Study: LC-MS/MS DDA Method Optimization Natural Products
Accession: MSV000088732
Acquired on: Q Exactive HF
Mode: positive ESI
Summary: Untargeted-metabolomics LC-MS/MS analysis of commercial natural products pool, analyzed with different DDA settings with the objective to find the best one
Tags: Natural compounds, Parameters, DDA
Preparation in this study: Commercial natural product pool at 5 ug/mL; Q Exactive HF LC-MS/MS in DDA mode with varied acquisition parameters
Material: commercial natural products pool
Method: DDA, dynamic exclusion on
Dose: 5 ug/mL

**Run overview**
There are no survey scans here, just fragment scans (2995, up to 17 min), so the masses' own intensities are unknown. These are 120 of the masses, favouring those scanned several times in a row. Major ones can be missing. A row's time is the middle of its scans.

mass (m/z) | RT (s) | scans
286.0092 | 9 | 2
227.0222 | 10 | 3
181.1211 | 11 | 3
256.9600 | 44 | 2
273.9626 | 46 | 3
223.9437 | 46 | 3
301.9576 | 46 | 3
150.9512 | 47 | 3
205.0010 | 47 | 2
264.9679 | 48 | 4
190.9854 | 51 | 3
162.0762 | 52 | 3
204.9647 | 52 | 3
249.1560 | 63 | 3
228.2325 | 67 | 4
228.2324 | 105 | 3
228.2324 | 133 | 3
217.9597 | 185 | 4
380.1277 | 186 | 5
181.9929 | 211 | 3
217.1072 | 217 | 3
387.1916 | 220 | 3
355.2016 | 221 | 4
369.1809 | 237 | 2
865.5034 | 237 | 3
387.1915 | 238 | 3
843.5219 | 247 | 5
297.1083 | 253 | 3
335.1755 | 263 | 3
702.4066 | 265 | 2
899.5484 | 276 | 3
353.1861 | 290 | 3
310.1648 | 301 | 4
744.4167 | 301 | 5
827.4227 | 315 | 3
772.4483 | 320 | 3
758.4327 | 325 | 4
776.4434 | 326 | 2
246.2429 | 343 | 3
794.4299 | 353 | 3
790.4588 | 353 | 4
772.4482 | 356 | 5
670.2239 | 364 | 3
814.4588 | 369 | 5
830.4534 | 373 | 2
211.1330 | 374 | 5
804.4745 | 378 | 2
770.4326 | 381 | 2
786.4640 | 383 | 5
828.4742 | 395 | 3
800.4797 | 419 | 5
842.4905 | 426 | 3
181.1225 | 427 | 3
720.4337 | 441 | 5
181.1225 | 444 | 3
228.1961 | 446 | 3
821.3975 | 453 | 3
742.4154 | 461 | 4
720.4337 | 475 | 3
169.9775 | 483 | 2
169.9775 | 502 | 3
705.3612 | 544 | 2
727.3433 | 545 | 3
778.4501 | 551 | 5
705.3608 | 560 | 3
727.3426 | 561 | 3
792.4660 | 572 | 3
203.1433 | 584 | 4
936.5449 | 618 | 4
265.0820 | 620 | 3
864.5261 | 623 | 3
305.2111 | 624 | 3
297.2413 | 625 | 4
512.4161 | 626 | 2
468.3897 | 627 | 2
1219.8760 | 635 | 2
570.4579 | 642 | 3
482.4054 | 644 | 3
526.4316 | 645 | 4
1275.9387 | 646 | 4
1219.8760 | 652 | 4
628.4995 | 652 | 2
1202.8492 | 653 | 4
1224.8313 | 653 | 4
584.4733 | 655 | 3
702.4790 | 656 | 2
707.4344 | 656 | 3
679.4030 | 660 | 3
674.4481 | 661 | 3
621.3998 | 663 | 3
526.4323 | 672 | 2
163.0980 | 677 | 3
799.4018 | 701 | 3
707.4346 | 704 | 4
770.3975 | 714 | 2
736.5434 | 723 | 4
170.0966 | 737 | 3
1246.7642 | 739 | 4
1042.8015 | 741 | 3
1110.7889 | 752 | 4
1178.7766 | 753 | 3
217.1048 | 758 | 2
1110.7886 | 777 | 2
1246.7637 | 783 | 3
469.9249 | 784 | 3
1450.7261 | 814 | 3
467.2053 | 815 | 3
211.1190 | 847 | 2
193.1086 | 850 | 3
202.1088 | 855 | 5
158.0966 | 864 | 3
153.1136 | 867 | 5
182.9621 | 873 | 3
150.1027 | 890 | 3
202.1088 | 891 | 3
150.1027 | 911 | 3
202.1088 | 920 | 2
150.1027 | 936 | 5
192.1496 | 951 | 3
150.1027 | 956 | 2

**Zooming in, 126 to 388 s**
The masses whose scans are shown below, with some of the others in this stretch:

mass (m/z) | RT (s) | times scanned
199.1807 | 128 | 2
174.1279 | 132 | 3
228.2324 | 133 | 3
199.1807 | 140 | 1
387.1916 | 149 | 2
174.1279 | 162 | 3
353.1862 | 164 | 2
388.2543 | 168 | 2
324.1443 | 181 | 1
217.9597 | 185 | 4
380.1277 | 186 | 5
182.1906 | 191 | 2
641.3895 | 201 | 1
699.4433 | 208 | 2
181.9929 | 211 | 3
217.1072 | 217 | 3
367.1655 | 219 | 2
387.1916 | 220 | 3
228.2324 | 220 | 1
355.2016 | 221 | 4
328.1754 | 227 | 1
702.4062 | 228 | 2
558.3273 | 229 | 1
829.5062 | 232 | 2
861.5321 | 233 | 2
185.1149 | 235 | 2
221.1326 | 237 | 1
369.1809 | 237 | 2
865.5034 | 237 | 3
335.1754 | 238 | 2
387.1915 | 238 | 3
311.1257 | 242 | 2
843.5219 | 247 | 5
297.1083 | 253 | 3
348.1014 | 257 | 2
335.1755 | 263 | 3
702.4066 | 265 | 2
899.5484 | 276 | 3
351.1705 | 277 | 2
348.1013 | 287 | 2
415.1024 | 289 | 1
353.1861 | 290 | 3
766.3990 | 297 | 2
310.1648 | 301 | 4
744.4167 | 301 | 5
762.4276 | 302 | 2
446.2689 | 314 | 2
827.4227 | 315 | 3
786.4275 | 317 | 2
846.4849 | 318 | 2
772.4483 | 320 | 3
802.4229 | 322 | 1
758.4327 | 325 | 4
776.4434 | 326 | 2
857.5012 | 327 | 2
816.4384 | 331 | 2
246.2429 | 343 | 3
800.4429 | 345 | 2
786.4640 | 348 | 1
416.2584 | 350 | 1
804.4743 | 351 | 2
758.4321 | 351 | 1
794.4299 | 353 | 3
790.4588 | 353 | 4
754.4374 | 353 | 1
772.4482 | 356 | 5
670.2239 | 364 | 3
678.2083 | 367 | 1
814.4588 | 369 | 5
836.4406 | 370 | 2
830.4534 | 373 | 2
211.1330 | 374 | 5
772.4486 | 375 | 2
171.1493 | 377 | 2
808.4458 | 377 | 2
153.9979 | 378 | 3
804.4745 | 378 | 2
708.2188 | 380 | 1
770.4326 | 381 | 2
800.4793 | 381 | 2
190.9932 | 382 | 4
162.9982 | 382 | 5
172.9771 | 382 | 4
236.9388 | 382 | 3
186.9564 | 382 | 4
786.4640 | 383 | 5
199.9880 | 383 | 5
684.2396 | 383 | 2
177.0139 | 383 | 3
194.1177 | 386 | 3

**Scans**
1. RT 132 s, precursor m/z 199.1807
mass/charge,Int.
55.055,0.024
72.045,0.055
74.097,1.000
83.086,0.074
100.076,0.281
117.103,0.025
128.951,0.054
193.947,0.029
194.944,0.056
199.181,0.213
C11H23N2O+; most likely C11H22N2O as [M+H]+. No structure assigned. Likely class: Organic carbonic acids and derivatives.
Ranked candidates for C11H22N2O [M+H]+: 3-cyclohexyl-1,1-diethylurea, CCN(CC)C(=O)NC1CCCCC1 20%; other 80%
Peak assignments: 72.045 C3H6NO+; 74.097 C4H12N+; 83.086 C6H11+; 100.076 C5H10NO+ loss of C6H13N; 199.181 C11H23N2O+ (precursor)

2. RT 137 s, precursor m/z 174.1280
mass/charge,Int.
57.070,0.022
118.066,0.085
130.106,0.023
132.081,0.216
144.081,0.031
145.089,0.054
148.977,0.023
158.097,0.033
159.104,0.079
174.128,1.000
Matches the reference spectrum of 2,2,4-Trimethyl-1,2-dihydroquinoline. Formula C12H15N, ion [M+H]+, structure CC1=CC(C)(C)Nc2ccccc21. Class: Organoheterocyclic compounds > Quinolines and derivatives.
Peak assignments: 118.066 C8H8N+ loss of C4H8; 132.081 C9H10N+ loss of C3H6; 144.081 C10H10N+ loss of C2H6; 145.089 C10H11N+•; 158.097 C11H12N+ loss of CH4; 159.104 C11H13N+•; 174.128 C12H16N+ (precursor)

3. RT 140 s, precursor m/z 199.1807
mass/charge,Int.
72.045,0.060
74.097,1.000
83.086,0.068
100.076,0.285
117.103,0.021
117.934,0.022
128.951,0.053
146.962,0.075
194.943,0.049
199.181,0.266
C11H23N2O+; most likely C11H22N2O as [M+H]+. No structure assigned. Likely class: Organic carbonic acids and derivatives.
Ranked candidates for C11H22N2O [M+H]+: 3-cyclohexyl-1,1-diethylurea, CCN(CC)C(=O)NC1CCCCC1 15%; other 85%
Peak assignments: 72.045 C3H6NO+; 74.097 C4H12N+; 83.086 C6H11+; 100.076 C5H10NO+ loss of C6H13N; 199.181 C11H23N2O+ (precursor)

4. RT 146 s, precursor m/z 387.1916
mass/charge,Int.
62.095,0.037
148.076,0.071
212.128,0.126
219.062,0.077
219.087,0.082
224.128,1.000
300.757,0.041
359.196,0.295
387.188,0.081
C21H27N2O5+; most likely C21H26N2O5 as [M+H]+. No structure assigned.
Peak assignments: 148.076 C9H10NO+; 212.128 C11H18NO3+; 224.128 C12H18NO3+; 359.196 C20H27N2O4+ loss of CO; 387.188 C21H27N2O5+ (precursor)

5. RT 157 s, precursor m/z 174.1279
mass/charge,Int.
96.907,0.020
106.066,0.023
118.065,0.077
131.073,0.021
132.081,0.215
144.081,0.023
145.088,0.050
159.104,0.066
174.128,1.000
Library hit: 2,2,4-Trimethyl-1,2-dihydroquinoline; C12H15N; [M+H]+; CC1=CC(C)(C)Nc2ccccc21. Stereochemistry is not determined. Compound class: Organoheterocyclic compounds / Quinolines and derivatives.
Peak assignments: 118.065 C8H8N+ loss of C4H8; 132.081 C9H10N+ loss of C3H6; 144.081 C10H10N+ loss of C2H6; 145.088 C10H11N+•; 159.104 C11H13N+•; 174.128 C12H16N+ (precursor)

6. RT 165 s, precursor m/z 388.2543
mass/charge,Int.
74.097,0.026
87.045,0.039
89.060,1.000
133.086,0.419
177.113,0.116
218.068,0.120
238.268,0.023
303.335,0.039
Octaethylene glycol, OCCOCCOCCOCCOCCOCCOCCOCCO; C16H34O9, [M+NH4]+. No standard was run. Likely class: Organooxygen compounds.
Ranked candidates for C16H34O9 [M+NH4]+: Octaethylene glycol, OCCOCCOCCOCCOCCOCCOCCOCCO 91%; other 9%
Peak assignments: 89.060 C4H9O2+; 133.086 C6H13O3+; 177.113 C8H17O4+

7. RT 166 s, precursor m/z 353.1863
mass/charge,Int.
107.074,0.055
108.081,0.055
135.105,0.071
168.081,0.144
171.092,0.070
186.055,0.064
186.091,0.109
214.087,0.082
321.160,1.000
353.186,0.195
C21H25N2O3+; most likely C21H24N2O3 as [M+H]+. No structure assigned.
Ranked candidates for C21H24N2O3 [M+H]+: 16-hydroxytabersonine, CCC12C=CCN3CCC4(C(=C(C(=O)OC)C1)Nc1cc(O)ccc14)C32 8%; CCC12CC(C(=O)OC)C3=Nc4ccccc4C34CCN(CC3OC31)C42 6%; other 86%
Peak assignments: 108.081 C7H10N+; 168.081 C12H10N+; 171.092 C11H11N2+; 186.055 C11H8NO2+; 186.091 C12H12NO+; 214.087 C13H12NO2+; 321.160 C20H21N2O2+ loss of CH4O; 353.186 C21H25N2O3+ (precursor)

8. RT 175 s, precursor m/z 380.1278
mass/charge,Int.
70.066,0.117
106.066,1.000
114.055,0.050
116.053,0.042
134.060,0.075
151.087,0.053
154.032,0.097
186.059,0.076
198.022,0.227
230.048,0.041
C17H22N3O5S+; most likely C17H21N3O5S as [M+H]+. No structure assigned. Likely class: Carboxylic acids and derivatives.
Ranked candidates for C17H21N3O5S [M+H]+: COC(=O)C(NC(=O)C(N)c1ccccc1)C1NC(C(=O)O)=C(C)CS1 (in silico) 7%; COC1(NC(=O)C(N)c2ccccc2)C(=O)N2C(C(=O)O)C(C)(C)SC21 6%; other 87%
Peak assignments: 70.066 C4H8N+; 106.066 C7H8N+; 114.055 C5H8NO2+; 116.053 C5H10NS+; 134.060 C8H8NO+; 151.087 C8H11N2O+; 154.032 C7H8NOS+; 186.059 C8H12NO2S+; 198.022 C8H8NO3S+; 230.048 C9H12NO4S+

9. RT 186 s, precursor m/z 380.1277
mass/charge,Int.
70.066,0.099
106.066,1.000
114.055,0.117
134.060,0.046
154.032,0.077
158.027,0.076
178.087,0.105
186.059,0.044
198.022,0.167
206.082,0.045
C17H22N3O5S+; most likely C17H21N3O5S as [M+H]+. No structure assigned. Likely class: Carboxylic acids and derivatives.
Ranked candidates for C17H21N3O5S [M+H]+: COC(=O)C(NC(=O)C(N)c1ccccc1)C1NC(C(=O)O)=C(C)CS1 (in silico) 7%; COC1(NC(=O)C(N)c2ccccc2)C(=O)N2C(C(=O)O)C(C)(C)SC21 6%; other 87%
Peak assignments: 70.066 C4H8N+; 106.066 C7H8N+; 114.055 C5H8NO2+; 134.060 C8H8NO+; 154.032 C7H8NOS+; 158.027 C6H8NO2S+; 178.087 C10H12NO2+; 186.059 C8H12NO2S+; 198.022 C8H8NO3S+; 206.082 C11H12NO3+

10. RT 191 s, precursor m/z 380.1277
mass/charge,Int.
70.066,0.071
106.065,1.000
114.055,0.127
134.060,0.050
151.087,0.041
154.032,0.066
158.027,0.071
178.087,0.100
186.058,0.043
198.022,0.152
C17H22N3O5S+; most likely C17H21N3O5S as [M+H]+. No structure assigned. Likely class: Carboxylic acids and derivatives.
Ranked candidates for C17H21N3O5S [M+H]+: COC(=O)C(NC(=O)C(N)c1ccccc1)C1NC(C(=O)O)=C(C)CS1 (in silico) 7%; COC1(NC(=O)C(N)c2ccccc2)C(=O)N2C(C(=O)O)C(C)(C)SC21 6%; other 87%
Peak assignments: 70.066 C4H8N+; 106.065 C7H8N+; 114.055 C5H8NO2+; 134.060 C8H8NO+; 151.087 C8H11N2O+; 154.032 C7H8NOS+; 158.027 C6H8NO2S+; 178.087 C10H12NO2+; 186.058 C8H12NO2S+; 198.022 C8H8NO3S+

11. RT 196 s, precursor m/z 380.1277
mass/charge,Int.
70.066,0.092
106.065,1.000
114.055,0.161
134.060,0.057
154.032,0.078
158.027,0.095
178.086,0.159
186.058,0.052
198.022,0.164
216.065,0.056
C17H22N3O5S+; most likely C17H21N3O5S as [M+H]+. No structure assigned. Likely class: Carboxylic acids and derivatives.
Ranked candidates for C17H21N3O5S [M+H]+: COC(=O)C(NC(=O)C(N)c1ccccc1)C1NC(C(=O)O)=C(C)CS1 (in silico) 7%; COC1(NC(=O)C(N)c2ccccc2)C(=O)N2C(C(=O)O)C(C)(C)SC21 6%; other 87%
Peak assignments: 70.066 C4H8N+; 106.065 C7H8N+; 114.055 C5H8NO2+; 134.060 C8H8NO+; 154.032 C7H8NOS+; 158.027 C6H8NO2S+; 178.086 C10H12NO2+; 186.058 C8H12NO2S+; 198.022 C8H8NO3S+; 216.065 C4H14N3O5S+

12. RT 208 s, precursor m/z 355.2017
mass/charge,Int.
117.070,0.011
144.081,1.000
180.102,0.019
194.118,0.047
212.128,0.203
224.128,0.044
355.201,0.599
Level 2: Yohimbine | C21H26N2O3 | [M+H]+ | COC(=O)C1C(O)CCC2CN3CCc4c([nH]c5ccccc45)C3CC21 A positional isomer or stereoisomer could give the same spectrum. Belongs to Alkaloids and derivatives / Yohimbine alkaloids.
Peak assignments: 117.070 C9H9+; 144.081 C10H10N+; 180.102 C10H14NO2+; 194.118 C11H16NO2+; 212.128 C11H18NO3+; 224.128 C12H18NO3+; 355.201 C21H27N2O3+ (precursor)

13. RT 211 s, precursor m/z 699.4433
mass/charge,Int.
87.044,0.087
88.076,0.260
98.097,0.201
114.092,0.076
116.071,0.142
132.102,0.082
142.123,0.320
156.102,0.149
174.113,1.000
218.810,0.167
C36H62N2O11, [M+H]+, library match (level 2). SMILES C1(C)OC(OC2C(CC=O)CC(C)C(OC3CCC(N(C)C)C(C)O3)C=CC=CCC(C)OC(=O)CC(O)C2OC)C(O)C(N(C)C)C1O Regioisomers cannot be ruled out by MS2.
Peak assignments: 88.076 C4H10NO+; 98.097 C6H12N+; 114.092 C6H12NO+; 116.071 C5H10NO2+; 132.102 C6H14NO2+; 142.123 C8H16NO+; 156.102 C8H14NO2+; 174.113 C8H16NO3+

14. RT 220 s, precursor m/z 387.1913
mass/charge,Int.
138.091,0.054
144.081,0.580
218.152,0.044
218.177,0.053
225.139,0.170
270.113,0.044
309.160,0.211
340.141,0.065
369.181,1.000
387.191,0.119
C21H27N2O5+; most likely C21H26N2O5 as [M+H]+. No structure assigned.
Peak assignments: 138.091 C8H12NO+; 144.081 C10H10N+; 225.139 C15H17N2+; 270.113 C16H16NO3+; 309.160 C19H21N2O2+ loss of C2H6O3; 369.181 C21H25N2O4+ loss of H2O; 387.191 C21H27N2O5+ (precursor)

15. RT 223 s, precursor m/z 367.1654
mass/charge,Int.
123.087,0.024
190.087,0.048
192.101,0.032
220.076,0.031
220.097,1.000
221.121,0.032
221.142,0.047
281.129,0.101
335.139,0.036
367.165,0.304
Ion formula C21H23N2O4+; adduct and structure open.
Peak assignments: 190.087 C11H12NO2+; 220.097 C12H14NO3+; 281.129 C17H17N2O2+ loss of C4H6O2; 367.165 C21H23N2O4+ (precursor)

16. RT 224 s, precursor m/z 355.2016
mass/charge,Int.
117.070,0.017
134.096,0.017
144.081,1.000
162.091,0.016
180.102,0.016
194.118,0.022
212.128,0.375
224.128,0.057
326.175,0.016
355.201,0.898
[M+H]+ of Yohimbine (C21H26N2O3); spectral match. COC(=O)C1C(O)CCC2CN3CCc4c([nH]c5ccccc45)C3CC21 No standard was run, so an isomer is possible. Compound class: Alkaloids and derivatives / Yohimbine alkaloids.
Peak assignments: 117.070 C9H9+; 134.096 C9H12N+; 144.081 C10H10N+; 162.091 C10H12NO+; 180.102 C10H14NO2+; 194.118 C11H16NO2+; 212.128 C11H18NO3+; 224.128 C12H18NO3+; 326.175 C20H24NO3+ loss of CH3N; 355.201 C21H27N2O3+ (precursor)

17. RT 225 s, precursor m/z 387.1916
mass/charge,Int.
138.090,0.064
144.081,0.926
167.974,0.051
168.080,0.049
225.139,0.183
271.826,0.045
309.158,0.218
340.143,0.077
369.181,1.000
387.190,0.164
C21H27N2O5+; most likely C21H26N2O5 as [M+H]+. No structure assigned.
Peak assignments: 144.081 C10H10N+; 225.139 C15H17N2+; 309.158 C16H23NO5+•; 369.181 C21H25N2O4+ loss of H2O; 387.190 C21H27N2O5+ (precursor)

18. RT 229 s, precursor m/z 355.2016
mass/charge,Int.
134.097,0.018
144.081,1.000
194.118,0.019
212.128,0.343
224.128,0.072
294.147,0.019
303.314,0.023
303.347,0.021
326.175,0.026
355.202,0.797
Yohimbine, C21H26N2O3, [M+H]+, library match (level 2). SMILES COC(=O)C1C(O)CCC2CN3CCc4c([nH]c5ccccc45)C3CC21. Class: Yohimbine alkaloids.
Peak assignments: 134.097 C9H12N+; 144.081 C10H10N+; 194.118 C11H16NO2+; 212.128 C11H18NO3+; 224.128 C12H18NO3+; 326.175 C20H24NO3+ loss of CH3N; 355.202 C21H27N2O3+ (precursor)

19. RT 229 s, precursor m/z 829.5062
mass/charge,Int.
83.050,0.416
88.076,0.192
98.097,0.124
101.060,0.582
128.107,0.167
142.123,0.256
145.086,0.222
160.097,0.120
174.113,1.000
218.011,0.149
C42H73N2O14+; most likely C42H72N2O14 as [M+H]+. No structure assigned. Likely class: Organooxygen compounds.
Ranked candidates for C42H72N2O14 [M+H]+: CC1CC=CC=CC(OC2CCC(N(C)C)C(C)O2)C(C)CC(CC=O)C(OC2OC(C)C(OC3CC(C)(O)C(O)C(C)O3)C(N(C)C)C2O)C(O)C(O)CC(=O)O1 (in silico) 8%; CNC1CCC(OC2C=CC=CCC(C)OC(=O)CC(O)C(OC)C(OC3OC(C)C(OC4CC(C)(O)C(O)C(C)O4)C(N(C)C)C3O)C(CC=O)CC2C)OC1C (in silico) 6%; other 86%
Peak assignments: 83.050 C5H7O+; 88.076 C4H10NO+; 98.097 C6H12N+; 101.060 C5H9O2+; 128.107 C7H14NO+; 142.123 C8H16NO+; 145.086 C7H13O3+; 160.097 C7H14NO3+; 174.113 C8H16NO3+

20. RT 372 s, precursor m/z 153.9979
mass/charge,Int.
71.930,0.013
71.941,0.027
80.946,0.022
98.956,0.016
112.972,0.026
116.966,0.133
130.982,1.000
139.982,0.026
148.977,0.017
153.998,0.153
Reads as inorganic or metal-containing ion.

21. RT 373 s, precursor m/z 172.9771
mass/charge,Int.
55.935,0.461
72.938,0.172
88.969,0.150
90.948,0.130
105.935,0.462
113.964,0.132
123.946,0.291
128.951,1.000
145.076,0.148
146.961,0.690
Reads as inorganic or metal-containing ion.

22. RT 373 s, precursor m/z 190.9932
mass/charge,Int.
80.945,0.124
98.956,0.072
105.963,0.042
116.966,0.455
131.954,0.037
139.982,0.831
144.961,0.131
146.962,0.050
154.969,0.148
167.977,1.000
Reads as inorganic or metal-containing ion.

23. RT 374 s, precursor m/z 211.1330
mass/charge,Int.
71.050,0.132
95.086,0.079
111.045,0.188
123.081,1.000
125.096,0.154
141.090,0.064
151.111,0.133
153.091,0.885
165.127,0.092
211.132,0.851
C12H19O3+; most likely C12H18O3 as [M+H]+. No structure assigned.
Peak assignments: 71.050 C4H7O+; 95.086 C7H11+; 111.045 C6H7O2+; 123.081 C8H11O+ loss of C4H8O2; 125.096 C8H13O+ loss of C4H6O2; 141.090 C8H13O2+ loss of C4H6O; 151.111 C10H15O+ loss of C2H4O2; 153.091 C9H13O2+ loss of C3H6O; 165.127 C11H17O+ loss of CH2O2; 211.132 C12H19O3+ (precursor)

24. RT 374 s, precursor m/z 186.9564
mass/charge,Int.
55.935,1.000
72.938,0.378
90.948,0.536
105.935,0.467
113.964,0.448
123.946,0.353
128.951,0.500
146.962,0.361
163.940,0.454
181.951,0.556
Reads as inorganic or metal-containing ion.

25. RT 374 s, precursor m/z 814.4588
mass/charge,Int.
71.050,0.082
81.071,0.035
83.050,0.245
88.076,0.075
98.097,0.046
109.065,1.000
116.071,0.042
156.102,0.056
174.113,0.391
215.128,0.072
C41H68NO15+; most likely C41H67NO15 as [M+H]+. No structure assigned. Likely class: Carboxylic acids and derivatives.
Ranked candidates for C41H67NO15 [M+H]+: Leucomycin V, 3-acetate 4B-butanoate, CCCC(=O)OC1C(C)OC(OC2C(C)OC(OC3C(CC=O)CC(C)C(O)C=CC=CCC(C)OC(=O)CC(OC(C)=O)C3OC)C(O)C2N(C)C)CC1(C)O 19%; midecamycin, CCC(=O)OC1CC(=O)OC(C)CC=CC=CC(O)C(C)CC(CC=O)C(OC2OC(C)C(OC3CC(C)(O)C(OC(=O)CC)C(C)O3)C(N(C)C)C2O)C1OC 13%; CCCC(=O)OC1C(C)OC(OC2C(C)OC(OC3C(CC=O)CC(C)C(OC(C)=O)C=CC=CCC(C)OC(=O)CC(O)C3OC)C(O)C2N(C)C)CC1(C)O 7%; COC1C(OC(C)=O)CC(=O)OC(C)CC=CC=CC(O)C(C)CC(CC=O)C1OC1OC(C)C(OC2CC(C)(O)C(OC(=O)C(C)C)C(C)O2)C(N(C)C)C1O (in silico) 7%; CCCC(=O)OC1(C)CC(OC2C(C)OC(OC3C(CC=O)CC(C)C(O)C=CC=CCC(C)OC(=O)CC(OC(C)=O)C3OC)C(O)C2N(C)C)OC(C)C1O 6%; other 48%
Peak assignments: 71.050 C4H7O+; 83.050 C5H7O+; 88.076 C4H10NO+; 98.097 C6H12N+; 109.065 C7H9O+; 116.071 C5H10NO2+; 156.102 C8H14NO2+; 174.113 C8H16NO3+; 215.128 C11H19O4+

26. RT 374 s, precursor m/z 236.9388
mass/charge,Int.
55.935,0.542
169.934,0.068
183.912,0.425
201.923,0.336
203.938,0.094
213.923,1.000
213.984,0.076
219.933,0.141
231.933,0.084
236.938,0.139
Reads as inorganic or metal-containing ion.

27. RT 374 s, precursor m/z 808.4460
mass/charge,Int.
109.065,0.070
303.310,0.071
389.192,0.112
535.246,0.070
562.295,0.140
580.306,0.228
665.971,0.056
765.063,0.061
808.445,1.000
Tentatively Turimycin H-5, COC1C(O)CC(=O)OC(C)CC=CC=CC(O)C(C)CC(CC=O)C1OC1OC(C)C(OC2CC(C)(O)C(OC(=O)CC(C)C)C(C)O2)C(N(C)C)C1O (C40H67NO14, [M+Na]+).

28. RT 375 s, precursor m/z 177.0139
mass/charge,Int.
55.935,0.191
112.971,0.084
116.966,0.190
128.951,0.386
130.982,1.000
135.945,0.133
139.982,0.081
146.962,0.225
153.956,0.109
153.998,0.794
Reads as inorganic or metal-containing ion.

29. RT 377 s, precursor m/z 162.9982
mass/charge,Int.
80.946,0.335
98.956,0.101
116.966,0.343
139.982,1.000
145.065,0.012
Reads as inorganic or metal-containing ion.

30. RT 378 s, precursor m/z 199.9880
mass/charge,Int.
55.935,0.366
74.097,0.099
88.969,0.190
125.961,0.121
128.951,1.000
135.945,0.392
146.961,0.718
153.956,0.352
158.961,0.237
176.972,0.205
Reads as inorganic or metal-containing ion.

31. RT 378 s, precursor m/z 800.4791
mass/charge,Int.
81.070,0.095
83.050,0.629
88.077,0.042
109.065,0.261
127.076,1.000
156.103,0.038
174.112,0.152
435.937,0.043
C41H70NO14+; most likely C41H69NO14 as [M+H]+. No structure assigned.
Ranked candidates for C41H69NO14 [M+H]+: Leucomycin A13, CCCCCC(=O)OC1C(C)OC(OC2C(C)OC(OC3C(CC=O)CC(C)C(O)C=CC=CCC(C)OC(=O)CC(O)C3OC)C(O)C2N(C)C)CC1(C)O 19%; CCC(=O)OC1CC(=O)OC(C)CC=CC=CC(O)C(C)CC(CC)C(OC2OC(C)C(OC3CC(C)(O)C(OC(=O)CC)C(C)O3)C(N(C)C)C2O)C1OC 6%; CCCCCC(=O)OC1(C)CC(OC2C(C)OC(OC3C(CC=O)CC(C)C(O)C=CC=CCC(C)OC(=O)CC(O)C3OC)C(O)C2N(C)C)OC(C)C1O 3%; other 72%
Peak assignments: 81.070 C6H9+; 83.050 C5H7O+; 88.077 C4H10NO+; 109.065 C7H9O+; 127.076 C7H11O2+; 174.112 C8H16NO3+

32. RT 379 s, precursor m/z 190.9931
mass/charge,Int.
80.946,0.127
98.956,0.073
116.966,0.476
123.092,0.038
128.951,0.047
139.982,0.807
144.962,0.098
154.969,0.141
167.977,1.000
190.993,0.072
Reads as inorganic or metal-containing ion.

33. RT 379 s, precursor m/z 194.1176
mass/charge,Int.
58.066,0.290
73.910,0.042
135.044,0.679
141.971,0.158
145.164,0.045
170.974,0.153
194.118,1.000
Tentatively (4-carboxyphenyl)methyl-trimethylazanium, C[N+](C)(C)Cc1ccc(C(=O)O)cc1 (C11H16NO2, [M]+).
Ranked candidates for C11H16NO2 [M]+: (4-carboxyphenyl)methyl-trimethylazanium, C[N+](C)(C)Cc1ccc(C(=O)O)cc1 55%; (3-carboxyphenyl)methyl-trimethylazanium, C[N+](C)(C)Cc1cccc(C(=O)O)c1 6%; other 39%
Peak assignments: 58.066 C3H8N+; 135.044 C8H7O2+ loss of C3H9N; 194.118 C11H16NO2+ (precursor)

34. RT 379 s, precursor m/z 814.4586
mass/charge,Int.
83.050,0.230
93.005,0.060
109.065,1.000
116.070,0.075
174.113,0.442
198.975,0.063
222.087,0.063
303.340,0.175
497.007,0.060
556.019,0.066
Tentatively midecamycin, CCC(=O)OC1CC(=O)OC(C)CC=CC=CC(O)C(C)CC(CC=O)C(OC2OC(C)C(OC3CC(C)(O)C(OC(=O)CC)C(C)O3)C(N(C)C)C2O)C1OC (C41H67NO15, [M+H]+). Likely class: Carboxylic acids and derivatives.
Ranked candidates for C41H67NO15 [M+H]+: midecamycin, CCC(=O)OC1CC(=O)OC(C)CC=CC=CC(O)C(C)CC(CC=O)C(OC2OC(C)C(OC3CC(C)(O)C(OC(=O)CC)C(C)O3)C(N(C)C)C2O)C1OC 62%; CCC(=O)OC1CC(=O)OC(C)CC(O)C=CC=CC(C)CC(CC=O)C(OC2OC(C)C(OC3CC(C)(O)C(OC(=O)CC)C(C)O3)C(N(C)C)C2O)C1OC 8%; Leucomycin V, 3-acetate 4B-butanoate, CCCC(=O)OC1C(C)OC(OC2C(C)OC(OC3C(CC=O)CC(C)C(O)C=CC=CCC(C)OC(=O)CC(OC(C)=O)C3OC)C(O)C2N(C)C)CC1(C)O 6%; CCCC(=O)OC1C(C)OC(OC2C(C)OC(OC3C(CC=O)CC(C)C(OC(C)=O)C=CC=CCC(C)OC(=O)CC(O)C3OC)C(O)C2N(C)C)CC1(C)O 3%; other 21%
Peak assignments: 83.050 C5H7O+; 109.065 C7H9O+; 116.070 C5H10NO2+; 174.113 C8H16NO3+

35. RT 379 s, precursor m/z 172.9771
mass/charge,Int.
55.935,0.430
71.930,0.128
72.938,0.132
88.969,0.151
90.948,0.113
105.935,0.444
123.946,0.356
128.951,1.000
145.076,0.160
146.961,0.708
Reads as inorganic or metal-containing ion.

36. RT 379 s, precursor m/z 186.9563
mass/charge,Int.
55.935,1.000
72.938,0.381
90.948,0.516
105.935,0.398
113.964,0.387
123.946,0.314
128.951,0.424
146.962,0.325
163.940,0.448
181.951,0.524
Reads as inorganic or metal-containing ion.

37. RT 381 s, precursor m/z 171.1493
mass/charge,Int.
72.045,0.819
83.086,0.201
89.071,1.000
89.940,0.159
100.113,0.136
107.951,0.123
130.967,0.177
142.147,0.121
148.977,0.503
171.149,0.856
C9H19N2O+; most likely C9H18N2O as [M+H]+. No structure assigned.
Ranked candidates for C9H18N2O [M+H]+: 3-Cyclohexyl-1,1-dimethylurea, CN(C)C(=O)NC1CCCCC1 49%; other 51%
Peak assignments: 72.045 C3H6NO+ loss of C6H13N; 83.086 C6H11+ loss of C3H8N2O; 89.071 C3H9N2O+ loss of C6H10; 100.113 C6H14N+ loss of C3H5NO; 171.149 C9H19N2O+ (precursor)

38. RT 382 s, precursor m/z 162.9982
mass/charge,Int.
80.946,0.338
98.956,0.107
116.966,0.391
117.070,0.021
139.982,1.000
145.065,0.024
Reads as inorganic or metal-containing ion.

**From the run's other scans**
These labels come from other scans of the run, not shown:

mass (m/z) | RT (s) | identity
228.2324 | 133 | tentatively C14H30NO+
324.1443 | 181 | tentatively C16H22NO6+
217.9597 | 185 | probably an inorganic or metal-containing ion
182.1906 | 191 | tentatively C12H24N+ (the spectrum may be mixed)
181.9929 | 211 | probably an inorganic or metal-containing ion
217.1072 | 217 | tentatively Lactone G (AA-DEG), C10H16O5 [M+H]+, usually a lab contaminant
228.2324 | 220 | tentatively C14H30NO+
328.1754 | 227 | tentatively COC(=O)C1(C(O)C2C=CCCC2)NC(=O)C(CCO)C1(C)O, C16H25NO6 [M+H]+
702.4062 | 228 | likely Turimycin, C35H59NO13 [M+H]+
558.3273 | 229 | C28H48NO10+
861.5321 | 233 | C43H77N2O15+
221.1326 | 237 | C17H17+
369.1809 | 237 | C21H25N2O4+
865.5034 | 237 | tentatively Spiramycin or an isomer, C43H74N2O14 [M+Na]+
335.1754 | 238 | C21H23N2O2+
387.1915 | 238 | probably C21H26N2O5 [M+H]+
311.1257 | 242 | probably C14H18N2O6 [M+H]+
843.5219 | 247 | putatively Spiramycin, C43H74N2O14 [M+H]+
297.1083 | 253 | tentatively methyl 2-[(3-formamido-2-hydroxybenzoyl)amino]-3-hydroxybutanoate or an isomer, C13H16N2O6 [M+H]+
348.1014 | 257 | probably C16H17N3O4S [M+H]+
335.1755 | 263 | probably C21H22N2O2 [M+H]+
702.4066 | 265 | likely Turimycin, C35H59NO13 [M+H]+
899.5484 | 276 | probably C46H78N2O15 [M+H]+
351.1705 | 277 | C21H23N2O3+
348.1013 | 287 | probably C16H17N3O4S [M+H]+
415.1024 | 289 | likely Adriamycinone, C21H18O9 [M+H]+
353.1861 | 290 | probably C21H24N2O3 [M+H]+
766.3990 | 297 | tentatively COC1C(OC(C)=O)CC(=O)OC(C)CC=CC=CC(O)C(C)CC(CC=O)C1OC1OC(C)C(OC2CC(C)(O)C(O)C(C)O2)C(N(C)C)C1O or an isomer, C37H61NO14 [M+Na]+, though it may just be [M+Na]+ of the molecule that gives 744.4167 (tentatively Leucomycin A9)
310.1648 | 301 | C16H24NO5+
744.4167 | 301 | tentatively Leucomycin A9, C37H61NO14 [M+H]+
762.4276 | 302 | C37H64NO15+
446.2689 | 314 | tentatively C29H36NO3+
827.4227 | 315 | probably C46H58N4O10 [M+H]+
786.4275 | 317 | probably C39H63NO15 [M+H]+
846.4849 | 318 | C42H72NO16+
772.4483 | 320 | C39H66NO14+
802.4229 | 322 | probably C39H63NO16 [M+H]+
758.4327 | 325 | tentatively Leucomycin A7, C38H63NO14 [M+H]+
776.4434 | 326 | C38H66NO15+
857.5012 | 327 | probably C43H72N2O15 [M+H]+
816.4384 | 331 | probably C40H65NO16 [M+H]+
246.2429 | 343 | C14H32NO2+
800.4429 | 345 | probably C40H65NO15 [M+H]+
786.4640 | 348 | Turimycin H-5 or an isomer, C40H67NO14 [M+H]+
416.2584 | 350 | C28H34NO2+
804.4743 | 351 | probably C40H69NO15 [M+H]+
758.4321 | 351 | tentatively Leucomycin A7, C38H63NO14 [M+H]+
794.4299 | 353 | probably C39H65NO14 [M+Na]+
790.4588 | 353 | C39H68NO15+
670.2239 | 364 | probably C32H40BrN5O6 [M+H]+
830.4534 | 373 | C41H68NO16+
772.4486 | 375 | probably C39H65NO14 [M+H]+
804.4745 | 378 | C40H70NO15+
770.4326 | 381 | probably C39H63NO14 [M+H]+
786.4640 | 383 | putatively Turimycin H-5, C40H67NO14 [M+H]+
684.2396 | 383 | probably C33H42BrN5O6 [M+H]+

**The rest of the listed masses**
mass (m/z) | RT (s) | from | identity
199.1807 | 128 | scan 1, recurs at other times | probably C11H22N2O [M+H]+ (perhaps background, or a peak's tail)
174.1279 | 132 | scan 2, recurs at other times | putatively 2,2,4-Trimethyl-1,2-dihydroquinoline, C12H15N [M+H]+, usually a lab contaminant (perhaps background, or a peak's tail)
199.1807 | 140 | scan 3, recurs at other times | probably C11H22N2O [M+H]+ (perhaps background, or a peak's tail)
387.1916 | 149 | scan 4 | probably C21H26N2O5 [M+H]+
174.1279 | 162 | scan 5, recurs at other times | putatively 2,2,4-Trimethyl-1,2-dihydroquinoline, C12H15N [M+H]+, usually a lab contaminant (perhaps background, or a peak's tail)
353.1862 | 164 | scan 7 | probably C21H24N2O3 [M+H]+
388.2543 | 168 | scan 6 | Octaethylene glycol, C16H34O9 [M+NH4]+, usually a lab contaminant
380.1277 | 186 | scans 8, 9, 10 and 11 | probably C17H21N3O5S [M+H]+
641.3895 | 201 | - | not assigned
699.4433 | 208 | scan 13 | putatively COC1C(O)CC(=O)OC(C)CC=CC=CC(OC2CCC(N(C)C)C(C)O2)C(C)CC(CC=O)C1OC1OC(C)C(O)C(N(C)C)C1O, C36H62N2O11 [M+H]+
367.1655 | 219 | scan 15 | C21H23N2O4+
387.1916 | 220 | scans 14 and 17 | probably C21H26N2O5 [M+H]+
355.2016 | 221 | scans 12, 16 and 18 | putatively Yohimbine, C21H26N2O3 [M+H]+
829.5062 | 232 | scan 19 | probably C42H72N2O14 [M+H]+
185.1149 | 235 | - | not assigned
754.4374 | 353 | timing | probably [M+H-H2O]+ of the molecule that gives 794.4299 (C39H65NO14)
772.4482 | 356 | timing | probably [M+H]+ of the molecule that gives 794.4299 (C39H65NO14)
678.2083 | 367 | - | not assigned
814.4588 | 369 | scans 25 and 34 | tentatively midecamycin, C41H67NO15 [M+H]+
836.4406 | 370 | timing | probably [M+Na]+ of the molecule that gives 814.4588 (tentatively midecamycin)
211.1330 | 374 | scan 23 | probably C12H18O3 [M+H]+
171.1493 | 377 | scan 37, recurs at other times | probably C9H18N2O [M+H]+ (perhaps background, or a peak's tail)
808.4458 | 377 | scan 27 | tentatively Turimycin H-5, C40H67NO14 [M+Na]+
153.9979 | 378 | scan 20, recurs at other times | probably an inorganic or metal-containing ion (perhaps background, or a peak's tail)
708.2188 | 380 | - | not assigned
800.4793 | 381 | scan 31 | probably C41H69NO14 [M+H]+
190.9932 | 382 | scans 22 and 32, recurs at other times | probably an inorganic or metal-containing ion (perhaps background, or a peak's tail)
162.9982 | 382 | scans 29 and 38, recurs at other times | probably an inorganic or metal-containing ion (perhaps background, or a peak's tail)
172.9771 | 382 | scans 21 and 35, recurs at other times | probably an inorganic or metal-containing ion (perhaps background, or a peak's tail)
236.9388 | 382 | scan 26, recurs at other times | probably an inorganic or metal-containing ion (perhaps background, or a peak's tail)
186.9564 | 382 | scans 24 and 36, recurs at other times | probably an inorganic or metal-containing ion (perhaps background, or a peak's tail)
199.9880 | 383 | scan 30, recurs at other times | probably an inorganic or metal-containing ion (perhaps background, or a peak's tail)
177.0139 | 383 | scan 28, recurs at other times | probably an inorganic or metal-containing ion (perhaps background, or a peak's tail)
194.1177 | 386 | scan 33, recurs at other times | tentatively (4-carboxyphenyl)methyl-trimethylazanium, C11H16NO2 [M]+, usually a lab contaminant (perhaps background, or a peak's tail)

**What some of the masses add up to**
- At 353 s, 3 masses probably come from one molecule, C39H65NO14: 794.4299 [M+Na]+, 772.4482 [M+H]+ and 754.4374 [M+H-H2O]+.
- At 369 s, 2 masses probably come from one molecule, tentatively midecamycin (C41H67NO15): 814.4588 [M+H]+ and 836.4406 [M+Na]+.